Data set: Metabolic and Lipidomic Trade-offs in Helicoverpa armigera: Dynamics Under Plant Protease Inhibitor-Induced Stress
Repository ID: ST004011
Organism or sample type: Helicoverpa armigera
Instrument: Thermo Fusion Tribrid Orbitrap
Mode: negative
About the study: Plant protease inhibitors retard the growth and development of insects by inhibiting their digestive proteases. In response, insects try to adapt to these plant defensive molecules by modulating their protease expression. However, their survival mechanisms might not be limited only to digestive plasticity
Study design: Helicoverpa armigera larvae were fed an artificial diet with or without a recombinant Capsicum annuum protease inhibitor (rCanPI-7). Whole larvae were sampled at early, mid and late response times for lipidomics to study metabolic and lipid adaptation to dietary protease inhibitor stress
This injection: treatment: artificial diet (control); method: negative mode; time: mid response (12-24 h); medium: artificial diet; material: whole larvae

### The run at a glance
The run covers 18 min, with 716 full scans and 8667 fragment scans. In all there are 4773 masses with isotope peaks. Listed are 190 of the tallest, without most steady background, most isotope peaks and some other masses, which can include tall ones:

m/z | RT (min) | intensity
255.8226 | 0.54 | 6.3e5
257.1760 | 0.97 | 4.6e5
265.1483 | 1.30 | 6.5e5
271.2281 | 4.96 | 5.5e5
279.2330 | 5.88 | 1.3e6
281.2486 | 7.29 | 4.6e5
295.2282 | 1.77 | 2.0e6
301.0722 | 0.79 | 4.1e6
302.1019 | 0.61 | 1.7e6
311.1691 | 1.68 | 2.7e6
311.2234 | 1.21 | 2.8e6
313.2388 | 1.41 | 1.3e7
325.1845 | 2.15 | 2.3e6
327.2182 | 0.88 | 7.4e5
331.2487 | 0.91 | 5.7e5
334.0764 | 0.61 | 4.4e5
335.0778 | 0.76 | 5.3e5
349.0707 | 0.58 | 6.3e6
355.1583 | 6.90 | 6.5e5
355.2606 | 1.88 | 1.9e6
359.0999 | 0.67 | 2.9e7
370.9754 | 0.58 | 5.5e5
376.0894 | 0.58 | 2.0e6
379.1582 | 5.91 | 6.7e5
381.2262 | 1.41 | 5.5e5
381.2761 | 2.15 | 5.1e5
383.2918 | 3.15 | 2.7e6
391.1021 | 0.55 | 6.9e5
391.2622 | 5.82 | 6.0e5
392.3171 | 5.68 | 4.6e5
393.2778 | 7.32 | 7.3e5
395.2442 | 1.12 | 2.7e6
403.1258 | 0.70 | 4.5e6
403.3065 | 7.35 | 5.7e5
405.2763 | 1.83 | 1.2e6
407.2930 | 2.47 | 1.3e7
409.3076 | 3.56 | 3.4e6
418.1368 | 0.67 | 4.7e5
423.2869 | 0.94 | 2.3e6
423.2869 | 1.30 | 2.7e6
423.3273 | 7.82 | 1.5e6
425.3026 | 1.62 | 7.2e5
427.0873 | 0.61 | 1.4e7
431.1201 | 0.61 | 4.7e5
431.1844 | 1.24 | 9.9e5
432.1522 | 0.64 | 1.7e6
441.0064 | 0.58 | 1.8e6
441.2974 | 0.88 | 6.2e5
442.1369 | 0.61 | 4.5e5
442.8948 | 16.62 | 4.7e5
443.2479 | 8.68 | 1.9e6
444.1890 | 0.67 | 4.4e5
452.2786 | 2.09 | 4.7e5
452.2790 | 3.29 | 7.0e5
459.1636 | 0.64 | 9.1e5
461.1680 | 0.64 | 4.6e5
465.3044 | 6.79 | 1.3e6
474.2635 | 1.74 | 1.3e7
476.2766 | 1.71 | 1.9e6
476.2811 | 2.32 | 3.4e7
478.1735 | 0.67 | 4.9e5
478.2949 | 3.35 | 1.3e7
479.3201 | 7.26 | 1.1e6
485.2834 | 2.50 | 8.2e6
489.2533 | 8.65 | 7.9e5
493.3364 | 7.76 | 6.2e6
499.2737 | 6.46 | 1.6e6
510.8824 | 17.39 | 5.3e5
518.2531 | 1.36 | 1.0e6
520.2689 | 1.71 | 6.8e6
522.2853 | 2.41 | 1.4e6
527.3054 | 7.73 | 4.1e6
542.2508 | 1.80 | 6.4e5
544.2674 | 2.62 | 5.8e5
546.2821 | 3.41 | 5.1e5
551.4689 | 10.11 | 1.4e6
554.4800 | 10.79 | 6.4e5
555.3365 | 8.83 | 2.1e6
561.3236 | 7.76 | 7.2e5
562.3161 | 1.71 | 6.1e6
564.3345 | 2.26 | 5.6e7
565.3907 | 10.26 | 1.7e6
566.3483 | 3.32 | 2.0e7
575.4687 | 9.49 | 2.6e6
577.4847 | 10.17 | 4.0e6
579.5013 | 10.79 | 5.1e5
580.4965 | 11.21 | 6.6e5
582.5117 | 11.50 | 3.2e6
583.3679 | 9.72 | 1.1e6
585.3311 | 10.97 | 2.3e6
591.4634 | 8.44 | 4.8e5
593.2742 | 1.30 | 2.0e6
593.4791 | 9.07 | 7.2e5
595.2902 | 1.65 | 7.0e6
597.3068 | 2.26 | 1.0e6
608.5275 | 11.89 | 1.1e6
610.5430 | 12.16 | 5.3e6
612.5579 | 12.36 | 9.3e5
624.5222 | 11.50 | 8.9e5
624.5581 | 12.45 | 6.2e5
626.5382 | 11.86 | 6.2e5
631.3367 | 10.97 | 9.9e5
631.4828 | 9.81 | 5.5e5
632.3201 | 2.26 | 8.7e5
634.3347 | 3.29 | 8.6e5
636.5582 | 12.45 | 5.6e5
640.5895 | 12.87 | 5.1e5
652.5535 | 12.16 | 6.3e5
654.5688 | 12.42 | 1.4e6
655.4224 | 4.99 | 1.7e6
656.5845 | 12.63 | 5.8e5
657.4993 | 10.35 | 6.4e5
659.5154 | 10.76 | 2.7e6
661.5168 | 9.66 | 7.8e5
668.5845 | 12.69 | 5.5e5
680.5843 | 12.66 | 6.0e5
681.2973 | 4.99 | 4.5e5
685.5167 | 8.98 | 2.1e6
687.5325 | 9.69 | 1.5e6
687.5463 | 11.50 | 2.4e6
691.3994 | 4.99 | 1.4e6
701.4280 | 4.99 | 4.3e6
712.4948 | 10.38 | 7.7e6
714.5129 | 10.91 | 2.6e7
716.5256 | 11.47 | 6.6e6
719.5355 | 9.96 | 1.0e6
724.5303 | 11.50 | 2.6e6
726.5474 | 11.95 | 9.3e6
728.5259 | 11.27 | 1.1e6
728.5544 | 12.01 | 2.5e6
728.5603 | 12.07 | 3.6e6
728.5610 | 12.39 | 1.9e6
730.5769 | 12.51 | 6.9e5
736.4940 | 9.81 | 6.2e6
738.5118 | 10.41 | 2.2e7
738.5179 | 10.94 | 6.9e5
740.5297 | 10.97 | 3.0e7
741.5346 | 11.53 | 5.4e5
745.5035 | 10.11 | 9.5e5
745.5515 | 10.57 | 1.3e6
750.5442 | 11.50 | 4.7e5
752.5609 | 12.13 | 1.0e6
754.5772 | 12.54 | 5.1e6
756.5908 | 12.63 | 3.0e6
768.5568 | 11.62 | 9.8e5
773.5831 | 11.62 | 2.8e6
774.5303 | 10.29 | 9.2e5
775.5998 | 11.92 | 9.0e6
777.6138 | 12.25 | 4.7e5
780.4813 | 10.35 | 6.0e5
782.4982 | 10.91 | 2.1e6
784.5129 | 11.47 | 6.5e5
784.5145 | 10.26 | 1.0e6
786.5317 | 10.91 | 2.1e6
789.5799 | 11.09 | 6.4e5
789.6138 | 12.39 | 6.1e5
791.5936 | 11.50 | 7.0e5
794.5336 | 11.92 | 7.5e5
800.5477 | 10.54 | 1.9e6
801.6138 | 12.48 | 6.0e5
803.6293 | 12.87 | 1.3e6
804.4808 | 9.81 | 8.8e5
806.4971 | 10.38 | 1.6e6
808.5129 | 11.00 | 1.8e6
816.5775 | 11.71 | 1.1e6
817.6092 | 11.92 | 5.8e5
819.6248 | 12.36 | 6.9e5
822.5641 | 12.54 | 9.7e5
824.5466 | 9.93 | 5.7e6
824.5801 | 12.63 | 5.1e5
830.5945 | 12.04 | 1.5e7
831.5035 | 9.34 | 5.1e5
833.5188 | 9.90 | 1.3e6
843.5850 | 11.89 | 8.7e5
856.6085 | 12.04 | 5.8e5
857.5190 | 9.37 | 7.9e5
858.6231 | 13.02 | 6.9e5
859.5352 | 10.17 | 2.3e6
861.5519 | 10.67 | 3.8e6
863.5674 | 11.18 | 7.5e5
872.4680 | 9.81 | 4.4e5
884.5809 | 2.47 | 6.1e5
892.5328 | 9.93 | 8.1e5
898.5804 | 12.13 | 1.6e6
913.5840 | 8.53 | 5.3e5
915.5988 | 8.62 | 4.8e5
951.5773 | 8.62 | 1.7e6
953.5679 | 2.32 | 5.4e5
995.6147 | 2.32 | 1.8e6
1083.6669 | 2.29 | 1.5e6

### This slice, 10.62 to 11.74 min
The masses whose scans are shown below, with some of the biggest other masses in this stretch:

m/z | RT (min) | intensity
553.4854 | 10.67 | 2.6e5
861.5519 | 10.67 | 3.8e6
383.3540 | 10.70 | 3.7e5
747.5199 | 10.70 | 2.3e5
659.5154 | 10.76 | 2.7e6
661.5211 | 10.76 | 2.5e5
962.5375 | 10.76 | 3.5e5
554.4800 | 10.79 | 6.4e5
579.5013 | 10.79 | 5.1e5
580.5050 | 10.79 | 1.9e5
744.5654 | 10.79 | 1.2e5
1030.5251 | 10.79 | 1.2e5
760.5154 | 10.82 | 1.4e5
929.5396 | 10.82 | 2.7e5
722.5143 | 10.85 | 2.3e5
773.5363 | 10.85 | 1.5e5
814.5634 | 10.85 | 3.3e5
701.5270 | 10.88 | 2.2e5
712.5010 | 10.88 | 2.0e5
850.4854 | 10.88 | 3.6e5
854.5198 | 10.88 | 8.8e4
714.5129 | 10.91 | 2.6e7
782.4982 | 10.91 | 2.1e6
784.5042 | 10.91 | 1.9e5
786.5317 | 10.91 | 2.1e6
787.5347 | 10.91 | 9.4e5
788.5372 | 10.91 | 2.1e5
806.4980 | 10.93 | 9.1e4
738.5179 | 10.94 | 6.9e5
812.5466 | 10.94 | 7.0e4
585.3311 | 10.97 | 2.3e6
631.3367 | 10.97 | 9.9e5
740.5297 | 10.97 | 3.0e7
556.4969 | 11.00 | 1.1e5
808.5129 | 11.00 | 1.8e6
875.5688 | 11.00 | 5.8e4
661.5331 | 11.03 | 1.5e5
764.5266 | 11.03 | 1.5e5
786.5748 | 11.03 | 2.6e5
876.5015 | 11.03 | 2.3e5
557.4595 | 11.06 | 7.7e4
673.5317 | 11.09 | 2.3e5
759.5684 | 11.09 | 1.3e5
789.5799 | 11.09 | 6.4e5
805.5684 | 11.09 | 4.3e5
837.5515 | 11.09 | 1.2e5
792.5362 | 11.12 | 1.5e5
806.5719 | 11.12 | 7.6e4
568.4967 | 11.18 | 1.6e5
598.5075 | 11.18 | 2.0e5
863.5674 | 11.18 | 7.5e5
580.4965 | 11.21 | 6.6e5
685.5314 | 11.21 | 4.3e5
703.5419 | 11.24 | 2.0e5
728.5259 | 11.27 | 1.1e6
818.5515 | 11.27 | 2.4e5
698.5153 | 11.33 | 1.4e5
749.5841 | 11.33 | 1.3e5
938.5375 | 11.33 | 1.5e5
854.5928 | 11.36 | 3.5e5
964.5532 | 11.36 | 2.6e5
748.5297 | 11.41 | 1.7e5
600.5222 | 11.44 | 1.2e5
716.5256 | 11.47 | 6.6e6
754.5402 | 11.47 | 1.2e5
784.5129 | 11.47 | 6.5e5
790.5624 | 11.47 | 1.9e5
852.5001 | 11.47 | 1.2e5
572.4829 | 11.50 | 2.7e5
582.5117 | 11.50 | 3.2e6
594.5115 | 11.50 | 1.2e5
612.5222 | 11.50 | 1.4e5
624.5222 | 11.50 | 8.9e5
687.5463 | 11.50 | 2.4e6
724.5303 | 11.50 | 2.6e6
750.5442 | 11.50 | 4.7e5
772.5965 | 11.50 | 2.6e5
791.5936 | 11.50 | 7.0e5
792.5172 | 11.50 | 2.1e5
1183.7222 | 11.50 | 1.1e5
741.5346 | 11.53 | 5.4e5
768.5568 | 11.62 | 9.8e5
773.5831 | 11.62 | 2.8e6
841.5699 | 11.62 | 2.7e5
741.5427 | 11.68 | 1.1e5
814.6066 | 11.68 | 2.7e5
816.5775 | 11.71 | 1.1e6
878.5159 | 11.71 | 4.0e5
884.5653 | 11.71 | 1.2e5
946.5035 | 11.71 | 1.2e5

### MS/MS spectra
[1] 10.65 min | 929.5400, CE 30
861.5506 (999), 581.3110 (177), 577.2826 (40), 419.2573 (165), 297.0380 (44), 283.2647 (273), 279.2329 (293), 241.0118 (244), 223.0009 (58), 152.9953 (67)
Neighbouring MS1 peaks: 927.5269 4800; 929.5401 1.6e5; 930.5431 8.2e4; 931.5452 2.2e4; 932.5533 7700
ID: Lipid PI 36:2 (C45H83O13P, [M-H+HCOONa]-); chains and positions are not fixed. Another ion of the same compound would help confirm this.
Peaks:
- 581.3110 C27H50O11P-
- 283.2647 C18H35O2-
- 279.2329 C18H31O2-

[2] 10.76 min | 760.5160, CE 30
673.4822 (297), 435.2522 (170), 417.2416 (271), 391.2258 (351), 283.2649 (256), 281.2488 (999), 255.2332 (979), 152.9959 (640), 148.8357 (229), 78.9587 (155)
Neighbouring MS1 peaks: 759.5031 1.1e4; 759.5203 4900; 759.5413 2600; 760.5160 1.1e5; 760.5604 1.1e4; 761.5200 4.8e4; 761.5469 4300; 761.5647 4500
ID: phosphatidylserine; PS 16:0_18:1; C40H76NO10P; [M-H]-.
Peaks:
- 673.4822 C37H70O8P- (loss of C3H5NO2)
- 435.2522 C21H40O7P-
- 283.2649 C18H35O2-
- 281.2488 C18H33O2-
- 255.2332 C16H31O2-
- 152.9959 C3H6O5P-
- 78.9587 O3P-

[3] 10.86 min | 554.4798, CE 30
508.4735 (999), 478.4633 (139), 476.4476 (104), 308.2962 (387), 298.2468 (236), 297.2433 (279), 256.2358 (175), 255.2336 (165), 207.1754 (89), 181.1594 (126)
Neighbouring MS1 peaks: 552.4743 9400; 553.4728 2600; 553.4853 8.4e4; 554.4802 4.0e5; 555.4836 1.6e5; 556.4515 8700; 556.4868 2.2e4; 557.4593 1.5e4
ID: The ion is C33H64NO5-. Likely class: Sphingolipids.
Peaks:
- 508.4735 C32H62NO3- (loss of CH2O2)
- 478.4633 C31H60NO2- (loss of C2H4O3)
- 476.4476 C31H58NO2- (loss of C2H6O3)
- 308.2962 C20H38NO-
- 297.2433 C18H33O3-
- 255.2336 C16H31O2-
- 207.1754 C14H23O-
- 181.1594 C12H21O-

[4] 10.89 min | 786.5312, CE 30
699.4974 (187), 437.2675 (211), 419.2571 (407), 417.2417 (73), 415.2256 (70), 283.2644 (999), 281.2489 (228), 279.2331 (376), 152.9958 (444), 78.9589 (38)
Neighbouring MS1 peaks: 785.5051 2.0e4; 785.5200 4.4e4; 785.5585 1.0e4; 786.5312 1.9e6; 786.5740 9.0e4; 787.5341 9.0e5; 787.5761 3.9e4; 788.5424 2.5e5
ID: [M-H]- of PS 36:2, C42H78NO10P (rule-based lipid annotation).
Peaks:
- 699.4974 C39H72O8P- (loss of C3H5NO2)
- 437.2675 C21H42O7P-
- 415.2256 C21H36O6P-
- 283.2644 C18H35O2-
- 281.2489 C18H33O2-
- 279.2331 C18H31O2-
- 152.9958 C3H6O5P-

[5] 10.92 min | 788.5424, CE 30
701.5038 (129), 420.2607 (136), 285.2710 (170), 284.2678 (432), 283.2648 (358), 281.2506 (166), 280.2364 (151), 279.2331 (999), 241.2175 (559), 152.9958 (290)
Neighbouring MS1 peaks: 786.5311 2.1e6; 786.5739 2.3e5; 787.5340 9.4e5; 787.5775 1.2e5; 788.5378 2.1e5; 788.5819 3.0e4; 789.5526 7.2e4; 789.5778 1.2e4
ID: phosphatidylcholine; PC 15:0_18:2; C41H78NO8P; [M+HCOO]-. Double-bond positions are not determined.
Peaks:
- 283.2648 C18H35O2-
- 279.2331 C18H31O2-
- 241.2175 C15H29O2-
- 152.9958 C3H6O5P-

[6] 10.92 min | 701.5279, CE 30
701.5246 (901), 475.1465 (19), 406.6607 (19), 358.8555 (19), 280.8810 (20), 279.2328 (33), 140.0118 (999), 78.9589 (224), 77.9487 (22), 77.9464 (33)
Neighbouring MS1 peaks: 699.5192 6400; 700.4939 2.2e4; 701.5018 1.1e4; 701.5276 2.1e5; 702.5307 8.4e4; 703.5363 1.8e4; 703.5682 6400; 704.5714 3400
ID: Candidate ion formulas, none certain: C43H74O5P-, score 0.44; C38H74N2O7P-, score 0.11. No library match.

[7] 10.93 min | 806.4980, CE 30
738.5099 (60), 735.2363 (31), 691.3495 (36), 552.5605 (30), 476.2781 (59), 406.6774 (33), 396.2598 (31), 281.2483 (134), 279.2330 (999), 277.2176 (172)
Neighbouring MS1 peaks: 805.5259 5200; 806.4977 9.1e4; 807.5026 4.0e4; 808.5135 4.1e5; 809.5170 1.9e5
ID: Tentatively the lipid PE 36:4 (C41H74NO8P, [M-H+HCOONa]-). Another ion of the same compound would help confirm this.
Peaks:
- 281.2483 C18H33O2-
- 279.2330 C18H31O2-
- 277.2176 C18H29O2-

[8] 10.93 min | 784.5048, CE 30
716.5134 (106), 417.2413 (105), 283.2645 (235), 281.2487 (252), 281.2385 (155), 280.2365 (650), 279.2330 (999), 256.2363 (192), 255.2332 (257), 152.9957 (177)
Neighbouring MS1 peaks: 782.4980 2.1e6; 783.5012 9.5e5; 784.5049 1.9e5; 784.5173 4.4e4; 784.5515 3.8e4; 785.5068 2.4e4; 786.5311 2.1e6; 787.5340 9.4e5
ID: Likely the lipid PE O-38:6 (C43H76NO7P, [M+Cl]-). Another ion of the same compound would help confirm this.
Peaks:
- 283.2645 C18H35O2-
- 281.2487 C18H33O2-
- 279.2330 C18H31O2-
- 255.2332 C16H31O2-

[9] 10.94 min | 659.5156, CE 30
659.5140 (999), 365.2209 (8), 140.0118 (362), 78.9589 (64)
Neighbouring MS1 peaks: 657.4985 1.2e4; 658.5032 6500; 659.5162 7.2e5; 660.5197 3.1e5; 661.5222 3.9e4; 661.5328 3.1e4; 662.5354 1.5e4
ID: Likely the lipid PE-Cer 34:1;O2 (C36H73N2O6P, [M-H]-).
Peaks:
- 659.5140 precursor
- 140.0118 C2H7NO4P-
- 78.9589 O3P-

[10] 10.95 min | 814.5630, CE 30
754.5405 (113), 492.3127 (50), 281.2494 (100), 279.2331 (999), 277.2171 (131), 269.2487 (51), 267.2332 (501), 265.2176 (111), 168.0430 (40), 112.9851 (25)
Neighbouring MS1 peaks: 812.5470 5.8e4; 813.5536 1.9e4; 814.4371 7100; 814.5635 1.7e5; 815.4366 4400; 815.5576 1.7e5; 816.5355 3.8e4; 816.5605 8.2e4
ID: Level 3: PC 17:1_18:2 | C43H80NO8P | [M+HCOO]-. Double-bond positions are not determined.
Peaks:
- 754.5405 C42H77NO8P- (loss of C2H4O2)
- 281.2494 C18H33O2-
- 279.2331 C18H31O2-
- 277.2171 C18H29O2-
- 269.2487 C17H33O2-
- 267.2332 C17H31O2-
- 265.2176 C17H29O2-
- 168.0430 C4H11NO4P-

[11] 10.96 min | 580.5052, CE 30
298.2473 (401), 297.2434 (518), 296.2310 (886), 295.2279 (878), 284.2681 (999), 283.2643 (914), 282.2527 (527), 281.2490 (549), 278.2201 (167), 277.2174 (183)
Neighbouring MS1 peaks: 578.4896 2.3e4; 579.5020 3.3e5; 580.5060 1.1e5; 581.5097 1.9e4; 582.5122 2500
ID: Best ion formula, uncertain: C36H67O5-. What was isolated is the M+1 isotope of that ion.

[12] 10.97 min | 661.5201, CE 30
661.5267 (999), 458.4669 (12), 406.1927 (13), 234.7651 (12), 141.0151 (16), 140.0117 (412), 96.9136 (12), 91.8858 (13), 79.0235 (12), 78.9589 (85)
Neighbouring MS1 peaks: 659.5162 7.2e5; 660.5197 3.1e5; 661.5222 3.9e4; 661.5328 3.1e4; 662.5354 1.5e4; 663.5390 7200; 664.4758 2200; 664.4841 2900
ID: Likely the lipid PE-Cer 34:1;O2 (C36H73N2O6P, [M-H]-). What was isolated is the M+2 isotope of that ion.

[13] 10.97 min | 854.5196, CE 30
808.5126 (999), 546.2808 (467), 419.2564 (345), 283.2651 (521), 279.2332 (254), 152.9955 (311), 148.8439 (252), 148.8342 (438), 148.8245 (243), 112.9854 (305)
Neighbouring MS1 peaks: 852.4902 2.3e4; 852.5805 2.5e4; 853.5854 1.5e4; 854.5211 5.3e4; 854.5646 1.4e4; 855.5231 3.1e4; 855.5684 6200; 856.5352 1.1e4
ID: Elutes with scan 4, and together they fit one molecule, C42H78NO10P, as [M-H]- there and [M-H+HCOONa]- here. The ion is then C43H78NNaO12P-.
Peaks:
- 808.5126 C42H76NNaO10P- (loss of CH2O2)
- 283.2651 C18H35O2-
- 279.2332 C18H31O2-
- 112.9854 C2H2NaO4-

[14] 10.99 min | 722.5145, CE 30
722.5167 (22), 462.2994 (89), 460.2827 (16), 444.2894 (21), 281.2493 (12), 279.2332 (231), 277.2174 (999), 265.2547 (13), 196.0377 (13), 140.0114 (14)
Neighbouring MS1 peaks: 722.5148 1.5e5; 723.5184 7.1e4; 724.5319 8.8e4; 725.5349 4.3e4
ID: Likely the lipid PE O-36:5 (C41H74NO7P, [M-H]-).
Peaks:
- 722.5167 precursor
- 462.2994 C23H45NO6P-
- 279.2332 C18H31O2-
- 277.2174 C18H29O2-

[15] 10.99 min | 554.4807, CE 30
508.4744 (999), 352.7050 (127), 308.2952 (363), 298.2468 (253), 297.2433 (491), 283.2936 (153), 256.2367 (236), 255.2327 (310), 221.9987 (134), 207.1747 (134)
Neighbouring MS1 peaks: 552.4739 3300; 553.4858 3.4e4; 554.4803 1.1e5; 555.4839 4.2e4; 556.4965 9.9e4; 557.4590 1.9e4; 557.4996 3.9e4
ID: Best ion formula, uncertain: C33H64NO5-. This scan alone may not settle the call.
Peaks:
- 508.4744 C32H62NO3- (loss of CH2O2)
- 308.2952 C20H38NO-
- 297.2433 C18H33O3-
- 255.2327 C16H31O2-
- 207.1747 C14H23O-

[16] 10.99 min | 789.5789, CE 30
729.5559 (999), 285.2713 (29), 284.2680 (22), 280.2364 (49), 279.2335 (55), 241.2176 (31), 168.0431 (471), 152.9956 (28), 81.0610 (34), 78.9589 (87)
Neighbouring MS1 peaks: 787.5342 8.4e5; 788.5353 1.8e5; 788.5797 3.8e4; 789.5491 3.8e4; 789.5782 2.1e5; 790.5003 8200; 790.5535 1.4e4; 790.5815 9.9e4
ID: Likely the lipid SM 36:2;O3 (C41H81N2O7P, [M+HCOO]-).
Peaks:
- 729.5559 C40H78N2O7P- (loss of C2H4O2)
- 279.2335 C18H31O2-
- 168.0431 C4H11NO4P-
- 78.9589 O3P-

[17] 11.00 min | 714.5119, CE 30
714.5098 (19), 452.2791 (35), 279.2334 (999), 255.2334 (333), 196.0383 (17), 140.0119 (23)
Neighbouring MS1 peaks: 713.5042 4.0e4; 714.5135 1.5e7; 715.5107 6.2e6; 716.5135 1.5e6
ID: Lipid: PE 16:0_18:2 (C39H74NO8P, [M-H]-). Chain lengths come from the fragments; sn-positions and double-bond positions are open.
Peaks:
- 714.5098 precursor
- 279.2334 C18H31O2-
- 255.2334 C16H31O2-

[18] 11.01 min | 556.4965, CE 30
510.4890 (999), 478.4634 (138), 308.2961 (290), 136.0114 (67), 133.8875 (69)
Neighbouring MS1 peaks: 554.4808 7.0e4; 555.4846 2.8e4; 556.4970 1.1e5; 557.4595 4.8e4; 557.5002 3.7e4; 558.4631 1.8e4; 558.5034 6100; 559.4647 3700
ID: The ion is C33H66NO5-.
Peaks:
- 510.4890 C32H64NO3- (loss of CH2O2)
- 478.4634 C31H60NO2- (loss of C2H6O3)
- 308.2961 C20H38NO-

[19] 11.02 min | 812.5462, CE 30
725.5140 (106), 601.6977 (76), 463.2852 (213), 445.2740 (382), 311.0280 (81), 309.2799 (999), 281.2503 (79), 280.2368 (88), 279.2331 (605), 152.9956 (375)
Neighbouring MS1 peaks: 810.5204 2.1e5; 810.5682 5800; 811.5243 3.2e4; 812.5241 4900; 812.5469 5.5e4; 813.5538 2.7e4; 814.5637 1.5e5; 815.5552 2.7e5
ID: Level 3: PS 18:2_20:1 | C44H80NO10P | [M-H]-. Chain lengths come from the fragments; sn-positions and double-bond positions are open.
Peaks:
- 725.5140 C41H74O8P- (loss of C3H5NO2)
- 463.2852 C23H44O7P-
- 309.2799 C20H37O2-
- 281.2503 C18H33O2-
- 279.2331 C18H31O2-
- 152.9956 C3H6O5P-

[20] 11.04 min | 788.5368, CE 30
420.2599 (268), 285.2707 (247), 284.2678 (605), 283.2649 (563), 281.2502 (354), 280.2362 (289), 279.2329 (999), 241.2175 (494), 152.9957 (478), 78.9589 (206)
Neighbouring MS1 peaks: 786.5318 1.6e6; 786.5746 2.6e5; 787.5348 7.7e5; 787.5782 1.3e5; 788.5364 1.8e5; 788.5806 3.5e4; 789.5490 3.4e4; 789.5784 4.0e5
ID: The ion is C42H77NO10P-. Likely class: Glycerophospholipids. What was isolated is the M+2 isotope of that ion.

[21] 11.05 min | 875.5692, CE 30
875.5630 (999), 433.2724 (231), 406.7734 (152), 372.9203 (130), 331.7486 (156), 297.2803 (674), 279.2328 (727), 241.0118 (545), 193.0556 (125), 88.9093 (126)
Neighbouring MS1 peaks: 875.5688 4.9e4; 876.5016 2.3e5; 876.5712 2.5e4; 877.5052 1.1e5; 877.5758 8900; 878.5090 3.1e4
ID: The fragments point to phosphatidylinositol: PI 18:2_19:0, C46H85O13P, [M-H]-. Chain lengths come from the fragments; sn-positions and double-bond positions are open.
Peaks:
- 875.5630 precursor
- 433.2724 C22H42O6P-
- 297.2803 C19H37O2-
- 279.2328 C18H31O2-
- 241.0118 C6H10O8P-

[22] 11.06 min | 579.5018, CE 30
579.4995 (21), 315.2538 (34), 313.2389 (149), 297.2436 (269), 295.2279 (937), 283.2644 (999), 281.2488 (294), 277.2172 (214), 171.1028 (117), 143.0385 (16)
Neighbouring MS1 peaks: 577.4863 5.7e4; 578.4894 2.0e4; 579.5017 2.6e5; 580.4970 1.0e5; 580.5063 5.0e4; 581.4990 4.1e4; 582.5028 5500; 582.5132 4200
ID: Best ion formula, uncertain: C36H67O5-. Likely class: Fatty Acyls.
Peaks:
- 579.4995 precursor
- 313.2389 C18H33O4-
- 297.2436 C18H33O3-
- 295.2279 C18H31O3-
- 283.2644 C18H35O2-
- 281.2488 C18H33O2-
- 277.2172 C18H29O2-
- 171.1028 C9H15O3-

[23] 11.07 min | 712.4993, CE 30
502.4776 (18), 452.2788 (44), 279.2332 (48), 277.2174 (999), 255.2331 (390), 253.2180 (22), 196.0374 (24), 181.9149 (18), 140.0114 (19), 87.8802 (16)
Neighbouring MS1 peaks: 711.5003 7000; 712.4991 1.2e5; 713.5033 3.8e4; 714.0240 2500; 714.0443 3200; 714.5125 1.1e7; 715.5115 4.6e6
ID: Candidate ion formulas, none certain: C39H70NO10-, score 0.52. If right, neutral C39H71NO10, [M-H]-. Under C39H70NO10-: fragments: 279.2332 C18H31O2-, 277.2174 C18H29O2-, 255.2331 C16H31O2-. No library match.

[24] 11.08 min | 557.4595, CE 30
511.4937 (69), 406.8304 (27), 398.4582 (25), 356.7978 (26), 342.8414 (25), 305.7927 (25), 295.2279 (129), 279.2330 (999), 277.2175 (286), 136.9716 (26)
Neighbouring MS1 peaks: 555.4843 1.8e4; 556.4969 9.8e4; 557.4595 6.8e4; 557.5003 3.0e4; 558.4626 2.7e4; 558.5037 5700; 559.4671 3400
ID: The ion is C36H61O4-. Likely class: Fatty Acyls.
Peaks:
- 295.2279 C18H31O3-
- 279.2330 C18H31O2-
- 277.2175 C18H29O2-

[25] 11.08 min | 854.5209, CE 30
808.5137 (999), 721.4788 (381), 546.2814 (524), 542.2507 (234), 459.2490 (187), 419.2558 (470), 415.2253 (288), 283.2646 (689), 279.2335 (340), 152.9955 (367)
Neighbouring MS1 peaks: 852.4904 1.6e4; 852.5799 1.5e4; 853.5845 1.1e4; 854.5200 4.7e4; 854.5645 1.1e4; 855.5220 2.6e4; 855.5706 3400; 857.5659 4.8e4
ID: Elutes with scan 4, and the two masses fit one molecule, C42H78NO10P, as [M-H]- there and [M-H+HCOONa]- here. Without that clue: Best ion formula, uncertain: C45H77NO12P-.
Peaks:
- 808.5137 C44H75NO10P- (loss of CH2O2)
- 721.4788 C41H70O8P-
- 542.2507 C26H41NO9P-
- 459.2490 C22H37NO9-•
- 419.2558 C21H40O6P-
- 415.2253 C21H36O6P-
- 283.2646 C18H35O2-
- 279.2335 C18H31O2-
- 152.9955 C3H6O5P-

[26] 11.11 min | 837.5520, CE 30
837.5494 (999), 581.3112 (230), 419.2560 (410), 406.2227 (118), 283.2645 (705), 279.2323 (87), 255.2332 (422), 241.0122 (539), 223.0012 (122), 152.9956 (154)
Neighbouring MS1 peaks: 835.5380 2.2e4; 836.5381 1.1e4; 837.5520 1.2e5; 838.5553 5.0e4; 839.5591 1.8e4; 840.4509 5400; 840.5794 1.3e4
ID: PI 16:0_18:0, C43H83O13P, [M-H]-; phosphatidylinositol by its class-specific fragments.
Peaks:
- 837.5494 precursor
- 581.3112 C27H50O11P-
- 419.2560 C21H40O6P-
- 283.2645 C18H35O2-
- 279.2323 C18H31O2-
- 255.2332 C16H31O2-
- 241.0122 C6H10O8P-
- 223.0012 C6H8O7P-
- 152.9956 C3H6O5P-

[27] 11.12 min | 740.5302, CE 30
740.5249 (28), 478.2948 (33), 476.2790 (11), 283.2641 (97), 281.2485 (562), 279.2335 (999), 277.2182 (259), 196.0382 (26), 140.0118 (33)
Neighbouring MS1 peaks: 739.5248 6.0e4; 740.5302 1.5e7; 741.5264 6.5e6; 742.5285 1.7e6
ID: C41H75NO8P-; most likely C41H76NO8P as [M-H]-. No structure assigned. Likely class: Glycerophospholipids.
Peaks:
- 740.5249 precursor
- 283.2641 C18H35O2-
- 281.2485 C18H33O2-
- 279.2335 C18H31O2-
- 277.2182 C18H29O2-

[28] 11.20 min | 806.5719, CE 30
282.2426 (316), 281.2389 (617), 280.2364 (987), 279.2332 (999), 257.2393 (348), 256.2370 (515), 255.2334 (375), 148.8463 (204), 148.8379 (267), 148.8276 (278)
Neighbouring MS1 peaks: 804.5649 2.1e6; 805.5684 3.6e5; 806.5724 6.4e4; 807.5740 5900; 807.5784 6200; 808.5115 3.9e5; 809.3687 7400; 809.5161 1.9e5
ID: The ion is C46H81NO8P-. Another ion of the same compound would help confirm this.

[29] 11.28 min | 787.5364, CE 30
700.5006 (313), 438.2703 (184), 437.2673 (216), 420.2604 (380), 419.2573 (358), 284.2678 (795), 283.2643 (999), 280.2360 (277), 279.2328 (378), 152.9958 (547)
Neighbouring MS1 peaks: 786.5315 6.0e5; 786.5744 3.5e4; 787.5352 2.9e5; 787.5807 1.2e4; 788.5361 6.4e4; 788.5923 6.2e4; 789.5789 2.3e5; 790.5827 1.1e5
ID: Best ion formula, uncertain: C42H77NO10P-. What was isolated is the M+1 isotope of that ion.

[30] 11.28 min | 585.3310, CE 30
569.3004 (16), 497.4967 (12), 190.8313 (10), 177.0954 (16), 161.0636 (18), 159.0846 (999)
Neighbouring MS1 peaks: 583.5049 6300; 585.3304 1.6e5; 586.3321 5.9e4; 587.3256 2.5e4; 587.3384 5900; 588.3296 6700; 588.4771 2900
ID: Candidate ion formulas, none certain: C27H53O11S-, score 0.59. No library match.

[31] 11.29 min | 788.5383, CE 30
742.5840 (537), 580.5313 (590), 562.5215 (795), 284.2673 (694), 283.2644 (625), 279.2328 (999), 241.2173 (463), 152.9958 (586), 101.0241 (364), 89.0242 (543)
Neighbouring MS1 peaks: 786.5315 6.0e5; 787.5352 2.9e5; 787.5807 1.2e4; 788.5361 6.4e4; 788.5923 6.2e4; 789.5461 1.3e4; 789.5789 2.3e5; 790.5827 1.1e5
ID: Best ion formula, uncertain: C42H77NO10P-. What was isolated is the M+2 isotope of that ion.

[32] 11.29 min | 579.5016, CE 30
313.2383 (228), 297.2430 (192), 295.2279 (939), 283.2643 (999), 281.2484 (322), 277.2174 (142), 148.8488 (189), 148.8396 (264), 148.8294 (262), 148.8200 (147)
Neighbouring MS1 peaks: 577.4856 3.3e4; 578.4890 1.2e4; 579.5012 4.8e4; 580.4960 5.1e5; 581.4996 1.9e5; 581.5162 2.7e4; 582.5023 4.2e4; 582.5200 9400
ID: Candidate ion formulas, none certain: C36H67O5-, score 0.60. Under C36H67O5-: peaks explained: 313.2383 C18H33O4-, 297.2430 C18H33O3-, 295.2279 C18H31O3-, 283.2643 C18H35O2-, 281.2484 C18H33O2-, 277.2174 C18H29O2-. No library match.

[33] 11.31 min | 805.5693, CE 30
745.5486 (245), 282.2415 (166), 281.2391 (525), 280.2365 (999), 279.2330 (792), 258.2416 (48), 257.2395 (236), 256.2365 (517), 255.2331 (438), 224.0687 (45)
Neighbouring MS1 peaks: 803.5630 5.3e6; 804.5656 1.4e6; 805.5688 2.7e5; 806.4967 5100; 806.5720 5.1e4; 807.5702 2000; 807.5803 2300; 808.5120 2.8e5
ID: Best ion formula, uncertain: C42H82N2O10P-. Another ion of the same compound would help confirm this.
Peaks:
- 745.5486 C40H78N2O8P- (loss of C2H4O2)
- 279.2330 C18H31O2-
- 255.2331 C16H31O2-
- 224.0687 C7H15NO5P-

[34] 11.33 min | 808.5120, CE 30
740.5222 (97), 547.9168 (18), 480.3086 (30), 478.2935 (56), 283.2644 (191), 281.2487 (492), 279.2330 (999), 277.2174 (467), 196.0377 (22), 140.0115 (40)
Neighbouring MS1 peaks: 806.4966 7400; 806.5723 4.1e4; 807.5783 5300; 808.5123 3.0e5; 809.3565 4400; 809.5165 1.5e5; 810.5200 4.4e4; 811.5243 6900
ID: This mass peaks at the same time as that of scan 4, and the two masses fit one molecule, C42H78NO10P, as [M-H]- there and [M+Na-2H]- here. Going by this scan only: Likely the lipid PE 36:3 (C41H76NO8P, [M-H+HCOONa]-). Another ion of the same compound would help confirm this.
Peaks:
- 283.2644 C18H35O2-
- 281.2487 C18H33O2-
- 279.2330 C18H31O2-
- 277.2174 C18H29O2-

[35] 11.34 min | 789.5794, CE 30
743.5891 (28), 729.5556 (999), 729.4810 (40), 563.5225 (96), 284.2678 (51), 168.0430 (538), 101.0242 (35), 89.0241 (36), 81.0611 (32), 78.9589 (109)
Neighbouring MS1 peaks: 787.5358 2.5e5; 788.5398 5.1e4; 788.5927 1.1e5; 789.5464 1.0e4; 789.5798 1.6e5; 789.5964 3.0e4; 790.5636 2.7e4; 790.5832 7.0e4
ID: Likely the lipid SM 36:2;O3 (C41H81N2O7P, [M+HCOO]-).
Peaks:
- 729.5556 C40H78N2O7P- (loss of C2H4O2)
- 563.5225 C40H67O-
- 168.0430 C4H11NO4P-
- 78.9589 O3P-

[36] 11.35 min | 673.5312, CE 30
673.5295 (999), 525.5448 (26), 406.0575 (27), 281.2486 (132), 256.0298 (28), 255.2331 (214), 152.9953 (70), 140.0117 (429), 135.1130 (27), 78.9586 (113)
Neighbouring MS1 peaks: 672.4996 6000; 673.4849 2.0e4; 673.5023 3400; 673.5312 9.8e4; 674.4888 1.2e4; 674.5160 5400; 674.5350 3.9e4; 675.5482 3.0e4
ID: Tentatively the lipid PE-Cer 35:1;O2 (C37H75N2O6P, [M-H]-).
Peaks:
- 673.5295 precursor
- 281.2486 C18H33O2-
- 255.2331 C16H31O2-
- 152.9953 C3H6O5P-
- 140.0117 C2H7NO4P-
- 135.1130 C5H15N2O2-
- 78.9586 O3P-

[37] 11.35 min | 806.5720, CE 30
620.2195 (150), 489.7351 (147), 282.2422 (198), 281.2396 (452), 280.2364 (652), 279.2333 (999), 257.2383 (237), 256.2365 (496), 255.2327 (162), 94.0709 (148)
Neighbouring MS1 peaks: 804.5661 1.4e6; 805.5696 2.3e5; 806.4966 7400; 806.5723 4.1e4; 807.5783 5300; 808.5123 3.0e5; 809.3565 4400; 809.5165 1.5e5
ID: Best ion formula, uncertain: C46H81NO8P-. Another ion of the same compound would help confirm this.

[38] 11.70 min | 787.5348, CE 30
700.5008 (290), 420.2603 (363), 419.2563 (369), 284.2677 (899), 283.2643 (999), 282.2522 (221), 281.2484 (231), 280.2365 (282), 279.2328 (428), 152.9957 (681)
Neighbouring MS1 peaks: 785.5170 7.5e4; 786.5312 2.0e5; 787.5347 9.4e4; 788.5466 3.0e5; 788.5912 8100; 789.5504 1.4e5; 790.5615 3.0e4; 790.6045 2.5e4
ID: Lipid PS 36:2 (C42H78NO10P, [M-H]-); chains and positions are not fixed. What was isolated is the M+1 isotope of that ion.

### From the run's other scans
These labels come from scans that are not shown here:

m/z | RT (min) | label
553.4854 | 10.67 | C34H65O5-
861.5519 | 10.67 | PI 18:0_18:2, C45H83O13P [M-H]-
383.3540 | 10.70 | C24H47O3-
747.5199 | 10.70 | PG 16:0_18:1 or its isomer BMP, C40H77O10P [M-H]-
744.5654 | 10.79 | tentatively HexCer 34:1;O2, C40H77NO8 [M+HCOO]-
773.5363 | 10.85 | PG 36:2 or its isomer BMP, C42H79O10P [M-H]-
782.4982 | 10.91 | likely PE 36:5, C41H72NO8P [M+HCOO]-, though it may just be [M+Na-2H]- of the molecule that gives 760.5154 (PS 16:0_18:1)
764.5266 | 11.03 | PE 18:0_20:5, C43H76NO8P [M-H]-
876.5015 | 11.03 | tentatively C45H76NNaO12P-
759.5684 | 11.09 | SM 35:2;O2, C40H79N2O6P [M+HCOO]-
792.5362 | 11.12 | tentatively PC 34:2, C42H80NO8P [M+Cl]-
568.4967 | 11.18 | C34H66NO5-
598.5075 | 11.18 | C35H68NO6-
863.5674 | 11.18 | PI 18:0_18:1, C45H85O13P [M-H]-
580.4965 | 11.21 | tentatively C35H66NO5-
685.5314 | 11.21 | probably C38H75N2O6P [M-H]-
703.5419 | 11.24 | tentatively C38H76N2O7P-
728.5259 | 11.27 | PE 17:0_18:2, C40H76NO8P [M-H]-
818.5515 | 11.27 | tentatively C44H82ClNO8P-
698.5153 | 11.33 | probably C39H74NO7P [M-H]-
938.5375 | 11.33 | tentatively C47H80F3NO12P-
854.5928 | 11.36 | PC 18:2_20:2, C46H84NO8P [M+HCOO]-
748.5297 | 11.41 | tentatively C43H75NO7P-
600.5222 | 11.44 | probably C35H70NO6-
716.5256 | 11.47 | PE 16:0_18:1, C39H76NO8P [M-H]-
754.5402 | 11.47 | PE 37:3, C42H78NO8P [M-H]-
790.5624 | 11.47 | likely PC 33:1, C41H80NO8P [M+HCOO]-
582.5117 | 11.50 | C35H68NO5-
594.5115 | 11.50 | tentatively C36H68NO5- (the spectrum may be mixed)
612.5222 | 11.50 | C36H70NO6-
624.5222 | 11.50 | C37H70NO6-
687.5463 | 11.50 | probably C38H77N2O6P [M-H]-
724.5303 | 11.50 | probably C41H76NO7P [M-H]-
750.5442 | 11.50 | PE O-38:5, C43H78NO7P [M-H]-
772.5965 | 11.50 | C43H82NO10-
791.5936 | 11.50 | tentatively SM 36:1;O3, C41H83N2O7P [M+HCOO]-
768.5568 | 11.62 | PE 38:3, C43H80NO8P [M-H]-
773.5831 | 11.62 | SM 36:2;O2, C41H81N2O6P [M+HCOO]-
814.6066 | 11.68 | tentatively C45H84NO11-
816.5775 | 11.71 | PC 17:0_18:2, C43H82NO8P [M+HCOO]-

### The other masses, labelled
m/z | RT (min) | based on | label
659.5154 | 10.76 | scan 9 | likely PE-Cer 34:1;O2, C36H73N2O6P [M-H]-
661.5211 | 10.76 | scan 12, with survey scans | probably an isotope peak of 659.5154
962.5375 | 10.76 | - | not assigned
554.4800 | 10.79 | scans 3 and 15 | C33H64NO5-
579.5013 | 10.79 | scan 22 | tentatively C36H67O5-
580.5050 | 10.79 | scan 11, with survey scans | probably an isotope peak of 579.5013
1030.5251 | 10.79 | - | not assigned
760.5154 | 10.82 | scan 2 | PS 16:0_18:1, C40H76NO10P [M-H]-
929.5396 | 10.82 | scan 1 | likely PI 36:2, C45H83O13P [M-H+HCOONa]-
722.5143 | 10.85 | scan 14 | likely PE O-36:5, C41H74NO7P [M-H]-
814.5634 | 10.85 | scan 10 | PC 17:1_18:2, C43H80NO8P [M+HCOO]-
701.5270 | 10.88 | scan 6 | not assigned
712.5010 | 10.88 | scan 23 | not assigned
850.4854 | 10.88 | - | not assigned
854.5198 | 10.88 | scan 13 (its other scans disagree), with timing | probably [M-H+HCOONa]- of the molecule that gives 786.5317 (PS 36:2)
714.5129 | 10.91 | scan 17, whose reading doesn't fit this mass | not assigned
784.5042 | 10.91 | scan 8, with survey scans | probably an isotope peak of 782.4982, and not the ion that its scan alone suggests
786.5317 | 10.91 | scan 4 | PS 36:2, C42H78NO10P [M-H]-
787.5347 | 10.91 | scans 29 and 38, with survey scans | probably an isotope peak of 786.5317
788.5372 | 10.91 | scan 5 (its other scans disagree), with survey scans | probably an isotope peak of 786.5317, and not the ion that its scan alone suggests
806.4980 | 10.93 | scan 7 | tentatively PE 36:4, C41H74NO8P [M-H+HCOONa]-
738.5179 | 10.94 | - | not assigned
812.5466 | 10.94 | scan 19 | PS 18:2_20:1, C44H80NO10P [M-H]-
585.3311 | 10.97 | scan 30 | not assigned
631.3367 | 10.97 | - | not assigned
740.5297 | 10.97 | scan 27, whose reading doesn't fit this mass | not assigned
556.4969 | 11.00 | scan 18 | C33H66NO5-
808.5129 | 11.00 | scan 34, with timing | likely PE 36:3, C41H76NO8P [M-H+HCOONa]-, though it may just be [M+Na-2H]- of the molecule that gives 786.5317 (PS 36:2)
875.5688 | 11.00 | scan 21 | PI 18:2_19:0, C46H85O13P [M-H]-
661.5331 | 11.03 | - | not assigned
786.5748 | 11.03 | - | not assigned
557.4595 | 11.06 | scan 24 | C36H61O4-
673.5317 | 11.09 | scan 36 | tentatively PE-Cer 35:1;O2, C37H75N2O6P [M-H]-
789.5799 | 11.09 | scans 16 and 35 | likely SM 36:2;O3, C41H81N2O7P [M+HCOO]-
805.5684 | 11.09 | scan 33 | tentatively C42H82N2O10P-
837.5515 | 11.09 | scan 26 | PI 16:0_18:0, C43H83O13P [M-H]-
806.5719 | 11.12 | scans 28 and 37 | probably C46H81NO8P-
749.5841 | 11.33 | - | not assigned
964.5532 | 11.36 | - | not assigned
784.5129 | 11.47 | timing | probably [M-H+HCOONa]- of the molecule that gives 716.5256 (PE 16:0_18:1)
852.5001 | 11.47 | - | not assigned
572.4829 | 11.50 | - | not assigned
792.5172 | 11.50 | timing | probably [M-H+HCOONa]- of the molecule that gives 724.5303 (C41H76NO7P)
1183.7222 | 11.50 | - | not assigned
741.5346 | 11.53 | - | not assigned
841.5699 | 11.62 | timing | probably [M+HCOO+HCOONa]- of the molecule that gives 773.5831 (SM 36:2;O2)
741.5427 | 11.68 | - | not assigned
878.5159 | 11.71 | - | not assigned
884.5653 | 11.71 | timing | probably [M+HCOO+HCOONa]- of the molecule that gives 816.5775 (PC 17:0_18:2)
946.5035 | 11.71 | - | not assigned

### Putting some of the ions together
- At 10.91 min, 2 masses probably come from one molecule, PS 36:2 (C42H78NO10P): 786.5317 [M-H]- and 854.5198 [M-H+HCOONa]-.
- At 11.47 min, 2 masses probably come from one molecule, PE 16:0_18:1 (C39H76NO8P): 716.5256 [M-H]- and 784.5129 [M-H+HCOONa]-.
- At 11.50 min, 2 masses probably come from one molecule, C41H76NO7P: 724.5303 [M-H]- and 792.5172 [M-H+HCOONa]-.
- At 11.62 min, 2 masses probably come from one molecule, SM 36:2;O2 (C41H81N2O6P): 773.5831 [M+HCOO]- and 841.5699 [M+HCOO+HCOONa]-.
- At 11.71 min, 2 masses probably come from one molecule, PC 17:0_18:2 (C43H82NO8P): 816.5775 [M+HCOO]- and 884.5653 [M+HCOO+HCOONa]-.